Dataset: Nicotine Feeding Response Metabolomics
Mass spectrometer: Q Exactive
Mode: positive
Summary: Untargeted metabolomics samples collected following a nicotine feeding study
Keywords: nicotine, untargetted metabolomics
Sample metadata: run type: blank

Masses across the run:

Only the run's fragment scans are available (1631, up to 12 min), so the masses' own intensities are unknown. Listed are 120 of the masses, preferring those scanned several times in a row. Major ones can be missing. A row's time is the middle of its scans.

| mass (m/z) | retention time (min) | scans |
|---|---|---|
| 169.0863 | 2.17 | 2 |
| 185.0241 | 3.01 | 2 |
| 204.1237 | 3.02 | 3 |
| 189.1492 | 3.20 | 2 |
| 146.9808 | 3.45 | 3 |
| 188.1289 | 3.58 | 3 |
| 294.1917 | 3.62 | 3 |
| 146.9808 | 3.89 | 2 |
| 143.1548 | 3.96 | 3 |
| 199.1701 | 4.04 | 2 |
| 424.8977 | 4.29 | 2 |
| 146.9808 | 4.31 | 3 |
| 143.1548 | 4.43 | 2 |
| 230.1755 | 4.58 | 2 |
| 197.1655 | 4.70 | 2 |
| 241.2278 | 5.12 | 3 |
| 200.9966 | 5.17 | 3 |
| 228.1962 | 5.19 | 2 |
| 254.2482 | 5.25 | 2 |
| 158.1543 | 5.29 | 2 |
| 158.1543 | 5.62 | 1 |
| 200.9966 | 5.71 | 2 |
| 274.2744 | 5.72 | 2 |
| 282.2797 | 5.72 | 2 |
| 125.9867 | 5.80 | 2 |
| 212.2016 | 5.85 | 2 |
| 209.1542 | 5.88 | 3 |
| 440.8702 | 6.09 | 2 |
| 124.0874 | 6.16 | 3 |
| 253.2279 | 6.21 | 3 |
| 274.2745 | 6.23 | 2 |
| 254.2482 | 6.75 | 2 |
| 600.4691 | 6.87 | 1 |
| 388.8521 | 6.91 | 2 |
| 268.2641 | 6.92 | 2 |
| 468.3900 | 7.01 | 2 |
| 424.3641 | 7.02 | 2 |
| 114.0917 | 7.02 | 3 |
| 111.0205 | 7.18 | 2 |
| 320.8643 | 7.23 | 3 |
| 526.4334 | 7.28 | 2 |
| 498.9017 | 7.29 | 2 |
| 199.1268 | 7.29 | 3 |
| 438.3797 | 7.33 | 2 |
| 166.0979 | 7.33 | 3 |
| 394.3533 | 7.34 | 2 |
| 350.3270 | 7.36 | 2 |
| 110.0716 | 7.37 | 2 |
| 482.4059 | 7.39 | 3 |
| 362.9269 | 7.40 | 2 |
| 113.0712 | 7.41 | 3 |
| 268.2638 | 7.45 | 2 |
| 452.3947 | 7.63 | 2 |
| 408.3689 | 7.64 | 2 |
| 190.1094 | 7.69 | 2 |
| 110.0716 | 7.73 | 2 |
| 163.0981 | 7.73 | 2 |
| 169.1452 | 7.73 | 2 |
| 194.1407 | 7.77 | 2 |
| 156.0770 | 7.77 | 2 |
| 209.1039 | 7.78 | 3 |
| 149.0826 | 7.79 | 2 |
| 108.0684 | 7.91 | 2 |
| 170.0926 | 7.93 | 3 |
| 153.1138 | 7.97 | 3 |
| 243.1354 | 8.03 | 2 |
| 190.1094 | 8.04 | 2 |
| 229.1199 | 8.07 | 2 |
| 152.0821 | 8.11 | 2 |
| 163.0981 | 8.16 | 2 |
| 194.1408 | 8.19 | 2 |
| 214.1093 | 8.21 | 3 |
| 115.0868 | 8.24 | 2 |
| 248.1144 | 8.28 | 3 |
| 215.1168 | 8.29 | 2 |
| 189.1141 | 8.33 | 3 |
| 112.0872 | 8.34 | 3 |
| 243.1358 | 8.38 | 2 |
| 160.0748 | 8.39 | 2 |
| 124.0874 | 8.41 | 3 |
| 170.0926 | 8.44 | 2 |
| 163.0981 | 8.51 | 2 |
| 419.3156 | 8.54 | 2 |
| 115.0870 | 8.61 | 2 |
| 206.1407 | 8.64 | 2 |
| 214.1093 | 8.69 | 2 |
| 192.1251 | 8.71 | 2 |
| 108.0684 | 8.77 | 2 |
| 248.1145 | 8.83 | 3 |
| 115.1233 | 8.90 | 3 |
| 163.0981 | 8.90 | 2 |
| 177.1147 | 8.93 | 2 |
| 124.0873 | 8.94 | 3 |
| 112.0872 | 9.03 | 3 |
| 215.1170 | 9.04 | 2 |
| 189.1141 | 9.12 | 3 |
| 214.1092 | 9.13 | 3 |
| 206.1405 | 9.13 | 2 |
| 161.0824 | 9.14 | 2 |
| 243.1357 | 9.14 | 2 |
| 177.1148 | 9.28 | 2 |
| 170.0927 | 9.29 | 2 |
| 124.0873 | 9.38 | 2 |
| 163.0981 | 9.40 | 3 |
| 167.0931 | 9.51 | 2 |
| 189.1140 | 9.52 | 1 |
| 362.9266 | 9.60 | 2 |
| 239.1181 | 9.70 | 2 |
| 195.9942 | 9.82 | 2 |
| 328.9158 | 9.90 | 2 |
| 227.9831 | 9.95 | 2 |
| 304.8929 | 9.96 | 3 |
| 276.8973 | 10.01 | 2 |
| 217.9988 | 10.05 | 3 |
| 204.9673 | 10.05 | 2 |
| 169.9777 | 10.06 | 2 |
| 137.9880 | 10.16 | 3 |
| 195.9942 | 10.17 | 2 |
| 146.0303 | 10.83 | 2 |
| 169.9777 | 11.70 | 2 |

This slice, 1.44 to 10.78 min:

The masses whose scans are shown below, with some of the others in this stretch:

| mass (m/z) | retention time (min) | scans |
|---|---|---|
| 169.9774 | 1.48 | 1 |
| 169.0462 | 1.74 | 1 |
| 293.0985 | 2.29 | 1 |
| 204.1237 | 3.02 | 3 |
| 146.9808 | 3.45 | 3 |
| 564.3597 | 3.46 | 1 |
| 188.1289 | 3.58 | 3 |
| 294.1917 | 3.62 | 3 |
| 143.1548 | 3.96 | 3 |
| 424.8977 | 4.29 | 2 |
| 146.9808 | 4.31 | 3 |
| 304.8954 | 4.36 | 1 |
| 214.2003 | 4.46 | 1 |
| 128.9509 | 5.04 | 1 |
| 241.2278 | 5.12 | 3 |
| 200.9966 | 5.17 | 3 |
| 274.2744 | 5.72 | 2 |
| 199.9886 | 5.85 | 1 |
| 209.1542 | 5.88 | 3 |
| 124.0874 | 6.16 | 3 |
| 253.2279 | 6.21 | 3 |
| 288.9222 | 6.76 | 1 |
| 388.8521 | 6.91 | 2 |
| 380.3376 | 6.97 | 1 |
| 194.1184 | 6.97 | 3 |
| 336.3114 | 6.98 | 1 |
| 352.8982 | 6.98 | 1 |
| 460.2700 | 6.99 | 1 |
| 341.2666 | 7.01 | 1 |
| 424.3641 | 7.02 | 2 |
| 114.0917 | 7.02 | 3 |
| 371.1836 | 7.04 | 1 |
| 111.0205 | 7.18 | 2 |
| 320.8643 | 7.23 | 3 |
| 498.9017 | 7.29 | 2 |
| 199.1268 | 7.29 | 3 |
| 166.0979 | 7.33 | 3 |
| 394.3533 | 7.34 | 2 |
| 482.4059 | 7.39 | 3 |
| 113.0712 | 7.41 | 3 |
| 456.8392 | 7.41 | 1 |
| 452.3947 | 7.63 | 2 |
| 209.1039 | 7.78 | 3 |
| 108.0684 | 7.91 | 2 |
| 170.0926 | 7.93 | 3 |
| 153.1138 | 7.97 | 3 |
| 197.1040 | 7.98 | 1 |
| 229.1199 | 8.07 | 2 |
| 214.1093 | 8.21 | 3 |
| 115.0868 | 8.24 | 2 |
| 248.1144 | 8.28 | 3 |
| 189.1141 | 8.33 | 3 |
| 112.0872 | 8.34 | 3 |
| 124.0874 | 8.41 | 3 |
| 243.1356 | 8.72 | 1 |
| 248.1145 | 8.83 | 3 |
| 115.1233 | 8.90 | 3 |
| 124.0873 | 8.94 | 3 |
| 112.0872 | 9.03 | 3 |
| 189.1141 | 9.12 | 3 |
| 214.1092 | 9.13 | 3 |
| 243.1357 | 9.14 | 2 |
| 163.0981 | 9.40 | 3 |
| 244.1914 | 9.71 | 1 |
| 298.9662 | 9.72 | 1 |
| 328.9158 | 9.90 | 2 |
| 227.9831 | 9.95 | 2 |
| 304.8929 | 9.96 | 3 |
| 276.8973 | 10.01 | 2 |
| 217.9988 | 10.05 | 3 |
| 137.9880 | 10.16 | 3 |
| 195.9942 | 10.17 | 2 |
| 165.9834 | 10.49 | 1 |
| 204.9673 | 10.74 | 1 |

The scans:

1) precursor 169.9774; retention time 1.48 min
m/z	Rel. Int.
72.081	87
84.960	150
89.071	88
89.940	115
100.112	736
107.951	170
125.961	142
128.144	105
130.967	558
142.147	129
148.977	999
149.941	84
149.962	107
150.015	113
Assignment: Likely iron adduct ion: FeC4H6N2O2+.

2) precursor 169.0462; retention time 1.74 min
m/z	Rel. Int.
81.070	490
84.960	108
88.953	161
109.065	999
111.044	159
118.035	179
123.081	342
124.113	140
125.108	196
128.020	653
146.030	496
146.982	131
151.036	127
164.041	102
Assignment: Neutral losses: H2O to 151.036. Formula: undetermined. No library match.

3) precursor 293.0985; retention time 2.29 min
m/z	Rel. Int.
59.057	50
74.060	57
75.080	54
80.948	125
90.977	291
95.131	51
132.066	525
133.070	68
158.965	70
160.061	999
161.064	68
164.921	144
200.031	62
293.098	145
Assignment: Likely EDTA, O=C(O)CN(CCN(CC(=O)O)CC(=O)O)CC(=O)O (C10H16N2O8, [M+H]+). This scan alone may not settle the call.
Annotated peaks: 74.060 C3H8NO+; 132.066 C5H10NO3+; 160.061 C6H10NO4+ (piece *CCN(CC(=O)O)CC(=O)O); 293.098 precursor
Chance of each structure for C10H16N2O8 [M+H]+: EDTA, O=C(O)CN(CCN(CC(=O)O)CC(=O)O)CC(=O)O 0.88; other 0.12

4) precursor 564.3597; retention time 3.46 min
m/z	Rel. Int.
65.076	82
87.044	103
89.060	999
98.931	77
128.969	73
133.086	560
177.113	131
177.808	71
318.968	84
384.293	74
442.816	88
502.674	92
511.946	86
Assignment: By mass alone: 133.086 C6H13O3+, 89.060 C4H9O2+, 87.044 C4H7O2+. Commonly read as 133.086 (polyethylene glycol unit), 89.060 (polyethylene glycol unit), though other structures fit. Formula: undetermined. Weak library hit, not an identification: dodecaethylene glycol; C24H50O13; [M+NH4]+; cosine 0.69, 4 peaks.

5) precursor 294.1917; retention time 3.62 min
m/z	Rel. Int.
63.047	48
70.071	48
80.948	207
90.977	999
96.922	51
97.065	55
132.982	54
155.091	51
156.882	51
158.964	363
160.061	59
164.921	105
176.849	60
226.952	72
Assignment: Reads as inorganic or metal-containing ion.

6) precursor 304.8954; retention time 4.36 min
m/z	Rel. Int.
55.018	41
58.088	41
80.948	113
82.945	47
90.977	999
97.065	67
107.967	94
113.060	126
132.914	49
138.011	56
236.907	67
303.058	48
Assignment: Reads as inorganic or metal-containing ion.

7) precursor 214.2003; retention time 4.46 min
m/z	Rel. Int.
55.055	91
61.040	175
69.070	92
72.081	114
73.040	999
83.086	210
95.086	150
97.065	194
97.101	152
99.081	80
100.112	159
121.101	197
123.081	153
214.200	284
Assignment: Formula: undetermined. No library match.

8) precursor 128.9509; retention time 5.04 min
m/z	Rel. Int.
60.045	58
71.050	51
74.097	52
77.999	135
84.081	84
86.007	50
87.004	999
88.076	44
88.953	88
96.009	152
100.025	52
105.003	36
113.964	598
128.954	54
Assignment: Formula: undetermined. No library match.

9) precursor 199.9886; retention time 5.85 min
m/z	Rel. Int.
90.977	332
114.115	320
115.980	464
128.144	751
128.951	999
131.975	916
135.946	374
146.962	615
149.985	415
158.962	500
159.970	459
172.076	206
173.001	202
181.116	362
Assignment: Reads as inorganic or metal-containing ion.

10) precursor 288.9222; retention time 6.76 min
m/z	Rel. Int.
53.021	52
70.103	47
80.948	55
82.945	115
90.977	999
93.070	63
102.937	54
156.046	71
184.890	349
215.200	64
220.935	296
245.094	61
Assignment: Reads as inorganic or metal-containing ion.

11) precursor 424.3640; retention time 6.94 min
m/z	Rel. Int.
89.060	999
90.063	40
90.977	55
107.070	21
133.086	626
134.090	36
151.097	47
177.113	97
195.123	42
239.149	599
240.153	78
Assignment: [M+NH4]+ of C22H46O6; probably Laureth-5, CCCCCCCCCCCCOCCOCCOCCOCCOCCO or a near isomer.
Annotated peaks: 151.097 C6H15O4+; 195.123 C8H19O5+; 239.149 C10H23O6+
Chance of each structure for C22H46O6 [M+NH4]+: Laureth-5, CCCCCCCCCCCCOCCOCCOCCOCCOCCO 0.49; CCCCCCCCCCC(C)OCCOCCOCCOCCOCCO 0.17; CCCCCCCCCC(CC)OCCOCCOCCOCCOCCO 0.09; CCCCCCCC(CCCC)OCCOCCOCCOCCOCCO 0.04; other 0.21

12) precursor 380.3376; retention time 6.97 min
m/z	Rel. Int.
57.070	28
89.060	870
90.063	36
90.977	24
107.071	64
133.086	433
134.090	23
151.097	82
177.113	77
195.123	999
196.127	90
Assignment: [M+NH4]+ of C20H42O5; a weak lead is 3,6,9,12-Tetraoxatetracosan-1-ol, CCCCCCCCCCCCOCCOCCOCCOCCO or something close to it. Class: Organooxygen compounds.
Annotated peaks: 107.071 C4H11O3+; 151.097 C6H15O4+; 195.123 C8H19O5+

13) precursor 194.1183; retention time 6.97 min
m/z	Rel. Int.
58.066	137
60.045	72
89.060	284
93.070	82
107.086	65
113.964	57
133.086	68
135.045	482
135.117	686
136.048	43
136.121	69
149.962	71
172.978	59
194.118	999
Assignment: Tentative composition C11H16NO2+.
Annotated peaks: 58.066 C3H8N+; 60.045 C2H6NO+; 93.070 C7H9+; 107.086 C8H11+ loss of C3H5NO2; 135.045 C8H7O2+ loss of C3H9N; 135.117 C10H15+ loss of CHNO2; 194.118 precursor

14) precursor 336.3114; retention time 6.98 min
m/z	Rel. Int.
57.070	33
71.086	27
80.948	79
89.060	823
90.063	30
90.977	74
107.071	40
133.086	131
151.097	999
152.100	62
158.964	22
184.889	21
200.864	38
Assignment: [M+NH4]+ of C18H38O4; probably Triethylene Glycol Monododecyl Ether, CCCCCCCCCCCCOCCOCCOCCO or a near isomer.
Annotated peaks: 107.071 C4H11O3+; 151.097 C6H15O4+

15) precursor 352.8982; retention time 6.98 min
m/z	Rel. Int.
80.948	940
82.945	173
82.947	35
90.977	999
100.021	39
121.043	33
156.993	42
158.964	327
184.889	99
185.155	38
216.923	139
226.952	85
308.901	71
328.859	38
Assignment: Reads as inorganic or metal-containing ion.

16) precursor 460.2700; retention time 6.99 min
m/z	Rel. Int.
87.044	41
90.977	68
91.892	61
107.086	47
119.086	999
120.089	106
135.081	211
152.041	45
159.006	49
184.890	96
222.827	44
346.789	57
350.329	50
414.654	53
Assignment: By mass alone: 135.081 C9H11O+, 119.086 C9H11+. Formula: undetermined. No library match.

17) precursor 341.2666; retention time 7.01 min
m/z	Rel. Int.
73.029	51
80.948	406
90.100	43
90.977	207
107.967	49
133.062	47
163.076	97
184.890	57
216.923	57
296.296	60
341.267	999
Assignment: Comes out with scan 14, and together they fit one molecule, C18H38O4, as [M+NH4]+ there and [M+Na]+ here. The ion is then C18H38NaO4+.

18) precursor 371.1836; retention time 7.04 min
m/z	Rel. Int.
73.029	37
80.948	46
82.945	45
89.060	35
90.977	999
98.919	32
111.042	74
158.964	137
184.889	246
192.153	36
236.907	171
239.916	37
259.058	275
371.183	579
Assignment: The ion is C20H28NaO5+. Another ion of the same compound would help confirm this. Some main peaks are unassigned, so the spectrum may be mixed.

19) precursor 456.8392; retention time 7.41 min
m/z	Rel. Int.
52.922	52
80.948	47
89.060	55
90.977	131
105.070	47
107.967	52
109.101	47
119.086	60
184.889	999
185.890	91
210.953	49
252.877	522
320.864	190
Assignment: Reads as inorganic or metal-containing ion.

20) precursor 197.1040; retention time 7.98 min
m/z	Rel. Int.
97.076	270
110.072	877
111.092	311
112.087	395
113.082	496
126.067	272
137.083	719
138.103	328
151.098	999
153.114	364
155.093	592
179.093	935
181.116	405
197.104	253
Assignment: Tentative composition C8H13N4O2+.
Annotated peaks: 97.076 C5H9N2+; 110.072 C5H8N3+ loss of C3H5NO2; 111.092 C6H11N2+ loss of C2H2N2O2; 112.087 C5H10N3+ loss of C3H3NO2; 113.082 C4H9N4+ loss of C4H4O2; 126.067 C5H8N3O+ loss of C3H5NO; 137.083 C6H9N4+ loss of C2H4O2; 138.103 C7H12N3+ loss of CHNO2; 151.098 C7H11N4+ loss of CH2O2; 153.114 C7H13N4+ loss of CO2; 155.093 C6H11N4O+ loss of C2H2O; 179.093 C8H11N4O+ loss of H2O; 197.104 precursor

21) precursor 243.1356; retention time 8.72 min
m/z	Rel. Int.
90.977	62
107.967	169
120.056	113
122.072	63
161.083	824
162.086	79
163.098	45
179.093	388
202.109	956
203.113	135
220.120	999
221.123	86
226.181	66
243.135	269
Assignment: The ion is C12H15N6+. Another ion of the same compound would help confirm this.
Annotated peaks: 120.056 C6H6N3+; 122.072 C6H8N3+; 161.083 C8H9N4+ loss of C4H6N2; 163.098 C8H11N4+ loss of C4H4N2; 202.109 C10H12N5+ loss of C2H3N; 243.135 precursor

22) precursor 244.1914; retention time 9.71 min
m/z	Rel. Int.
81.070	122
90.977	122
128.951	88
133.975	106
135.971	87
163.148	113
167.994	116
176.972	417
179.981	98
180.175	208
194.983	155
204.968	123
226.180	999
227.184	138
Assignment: [M+H]+ of C13H25NO3; a weak lead is N-Undecanoylglycine, CCCCCCCCCCC(=O)NCC(=O)O or something close to it.
Annotated peaks: 81.070 C6H9+; 163.148 C12H19+; 180.175 C12H22N+ loss of CH2O2 + H2O; 226.180 C13H24NO2+ loss of H2O
Chance of each structure for C13H25NO3 [M+H]+: N-Undecanoylglycine, CCCCCCCCCCC(=O)NCC(=O)O 0.43; other 0.57

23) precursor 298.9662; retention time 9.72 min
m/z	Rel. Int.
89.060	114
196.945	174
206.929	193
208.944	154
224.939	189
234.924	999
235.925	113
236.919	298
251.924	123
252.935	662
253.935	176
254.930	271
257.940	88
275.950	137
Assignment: Reads as inorganic or metal-containing ion.

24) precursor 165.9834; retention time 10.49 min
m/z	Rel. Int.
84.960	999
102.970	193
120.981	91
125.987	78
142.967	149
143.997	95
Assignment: Reads as inorganic or metal-containing ion.

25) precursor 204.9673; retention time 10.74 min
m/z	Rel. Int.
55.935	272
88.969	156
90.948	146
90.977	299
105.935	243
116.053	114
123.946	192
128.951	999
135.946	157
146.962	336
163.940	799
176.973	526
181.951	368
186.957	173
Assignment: Reads as inorganic or metal-containing ion.

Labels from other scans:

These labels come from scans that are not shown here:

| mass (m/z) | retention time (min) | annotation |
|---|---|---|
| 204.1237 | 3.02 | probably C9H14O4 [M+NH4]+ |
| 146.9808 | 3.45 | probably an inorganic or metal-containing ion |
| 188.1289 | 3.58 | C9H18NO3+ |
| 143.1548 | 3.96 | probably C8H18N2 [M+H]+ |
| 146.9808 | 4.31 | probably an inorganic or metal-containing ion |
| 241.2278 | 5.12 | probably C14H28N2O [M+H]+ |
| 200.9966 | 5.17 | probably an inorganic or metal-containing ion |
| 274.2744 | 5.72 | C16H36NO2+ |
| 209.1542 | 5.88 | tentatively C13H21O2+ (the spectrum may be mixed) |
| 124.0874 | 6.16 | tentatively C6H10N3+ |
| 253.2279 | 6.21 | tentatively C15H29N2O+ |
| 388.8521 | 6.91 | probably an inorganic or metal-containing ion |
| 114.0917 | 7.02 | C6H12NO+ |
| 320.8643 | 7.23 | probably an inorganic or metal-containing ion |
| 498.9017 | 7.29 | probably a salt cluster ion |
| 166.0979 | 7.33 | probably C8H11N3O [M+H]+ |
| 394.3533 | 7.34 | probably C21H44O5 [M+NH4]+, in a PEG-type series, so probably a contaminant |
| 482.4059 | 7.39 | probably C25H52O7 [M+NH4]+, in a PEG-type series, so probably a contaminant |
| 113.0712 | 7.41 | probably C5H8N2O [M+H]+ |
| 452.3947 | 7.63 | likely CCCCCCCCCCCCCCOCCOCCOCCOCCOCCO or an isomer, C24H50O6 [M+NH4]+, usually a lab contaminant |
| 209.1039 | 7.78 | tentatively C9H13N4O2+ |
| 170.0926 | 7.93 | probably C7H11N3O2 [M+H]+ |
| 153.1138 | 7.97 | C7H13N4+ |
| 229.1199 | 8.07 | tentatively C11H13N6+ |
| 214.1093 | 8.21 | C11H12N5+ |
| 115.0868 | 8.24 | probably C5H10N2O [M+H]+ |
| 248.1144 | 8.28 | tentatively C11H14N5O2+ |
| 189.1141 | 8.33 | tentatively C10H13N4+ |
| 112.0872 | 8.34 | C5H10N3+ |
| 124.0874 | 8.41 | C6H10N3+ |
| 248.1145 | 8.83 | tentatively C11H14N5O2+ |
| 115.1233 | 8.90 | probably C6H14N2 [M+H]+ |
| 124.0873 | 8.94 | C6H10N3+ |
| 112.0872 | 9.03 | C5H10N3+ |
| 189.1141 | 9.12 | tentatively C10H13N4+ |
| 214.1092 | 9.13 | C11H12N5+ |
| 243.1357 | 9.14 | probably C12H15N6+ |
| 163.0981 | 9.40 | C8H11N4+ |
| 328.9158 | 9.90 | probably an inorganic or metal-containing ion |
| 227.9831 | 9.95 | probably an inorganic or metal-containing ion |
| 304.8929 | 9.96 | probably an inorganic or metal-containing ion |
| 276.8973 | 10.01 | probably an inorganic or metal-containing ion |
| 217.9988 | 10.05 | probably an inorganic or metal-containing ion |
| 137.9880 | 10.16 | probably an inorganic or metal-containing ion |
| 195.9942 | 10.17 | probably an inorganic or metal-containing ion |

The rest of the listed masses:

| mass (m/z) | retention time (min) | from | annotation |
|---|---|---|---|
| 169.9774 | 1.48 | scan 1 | probably an iron adduct ion |
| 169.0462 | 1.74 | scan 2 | unlabelled |
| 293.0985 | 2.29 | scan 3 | likely EDTA, C10H16N2O8 [M+H]+, usually a lab contaminant |
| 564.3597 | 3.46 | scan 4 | unlabelled |
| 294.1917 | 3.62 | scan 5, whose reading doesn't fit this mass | unlabelled |
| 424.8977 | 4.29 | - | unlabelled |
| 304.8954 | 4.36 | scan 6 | probably an inorganic or metal-containing ion |
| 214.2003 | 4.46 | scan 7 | unlabelled |
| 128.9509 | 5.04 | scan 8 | unlabelled |
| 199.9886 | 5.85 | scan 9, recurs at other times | probably an inorganic or metal-containing ion (perhaps background, or a peak's tail) |
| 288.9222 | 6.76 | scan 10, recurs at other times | probably an inorganic or metal-containing ion (perhaps background, or a peak's tail) |
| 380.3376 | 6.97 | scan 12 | tentatively 3,6,9,12-Tetraoxatetracosan-1-ol or an isomer, C20H42O5 [M+NH4]+, usually a lab contaminant |
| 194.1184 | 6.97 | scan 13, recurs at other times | tentatively C11H16NO2+ (perhaps background, or a peak's tail) |
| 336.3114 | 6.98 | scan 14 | likely Triethylene Glycol Monododecyl Ether or an isomer, C18H38O4 [M+NH4]+, usually a lab contaminant |
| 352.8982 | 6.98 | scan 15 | probably an inorganic or metal-containing ion |
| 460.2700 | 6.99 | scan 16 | unlabelled |
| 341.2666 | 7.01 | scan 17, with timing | probably [M+Na]+ of the molecule that gives 336.3114 (likely Triethylene Glycol Monododecyl Ether or an isomer), usually a lab contaminant |
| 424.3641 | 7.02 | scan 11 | likely Laureth-5 or an isomer, C22H46O6 [M+NH4]+, usually a lab contaminant |
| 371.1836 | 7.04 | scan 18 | probably C20H28NaO5+ (the spectrum may be mixed) |
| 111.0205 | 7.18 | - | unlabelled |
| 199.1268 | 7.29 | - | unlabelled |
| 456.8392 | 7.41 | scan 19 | probably an inorganic or metal-containing ion |
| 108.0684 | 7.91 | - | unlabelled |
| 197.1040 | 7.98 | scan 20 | tentatively C8H13N4O2+ |
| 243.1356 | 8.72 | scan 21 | probably C12H15N6+ |
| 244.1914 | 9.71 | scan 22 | tentatively N-Undecanoylglycine or an isomer, C13H25NO3 [M+H]+ |
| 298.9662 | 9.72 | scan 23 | probably an inorganic or metal-containing ion |
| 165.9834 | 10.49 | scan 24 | probably an inorganic or metal-containing ion |
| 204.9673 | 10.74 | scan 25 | probably an inorganic or metal-containing ion |

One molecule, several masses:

- At 6.98 min, 2 masses probably come from one molecule, likely Triethylene Glycol Monododecyl Ether or an isomer (C18H38O4), usually a lab contaminant: 336.3114 [M+NH4]+ and 341.2666 [M+Na]+.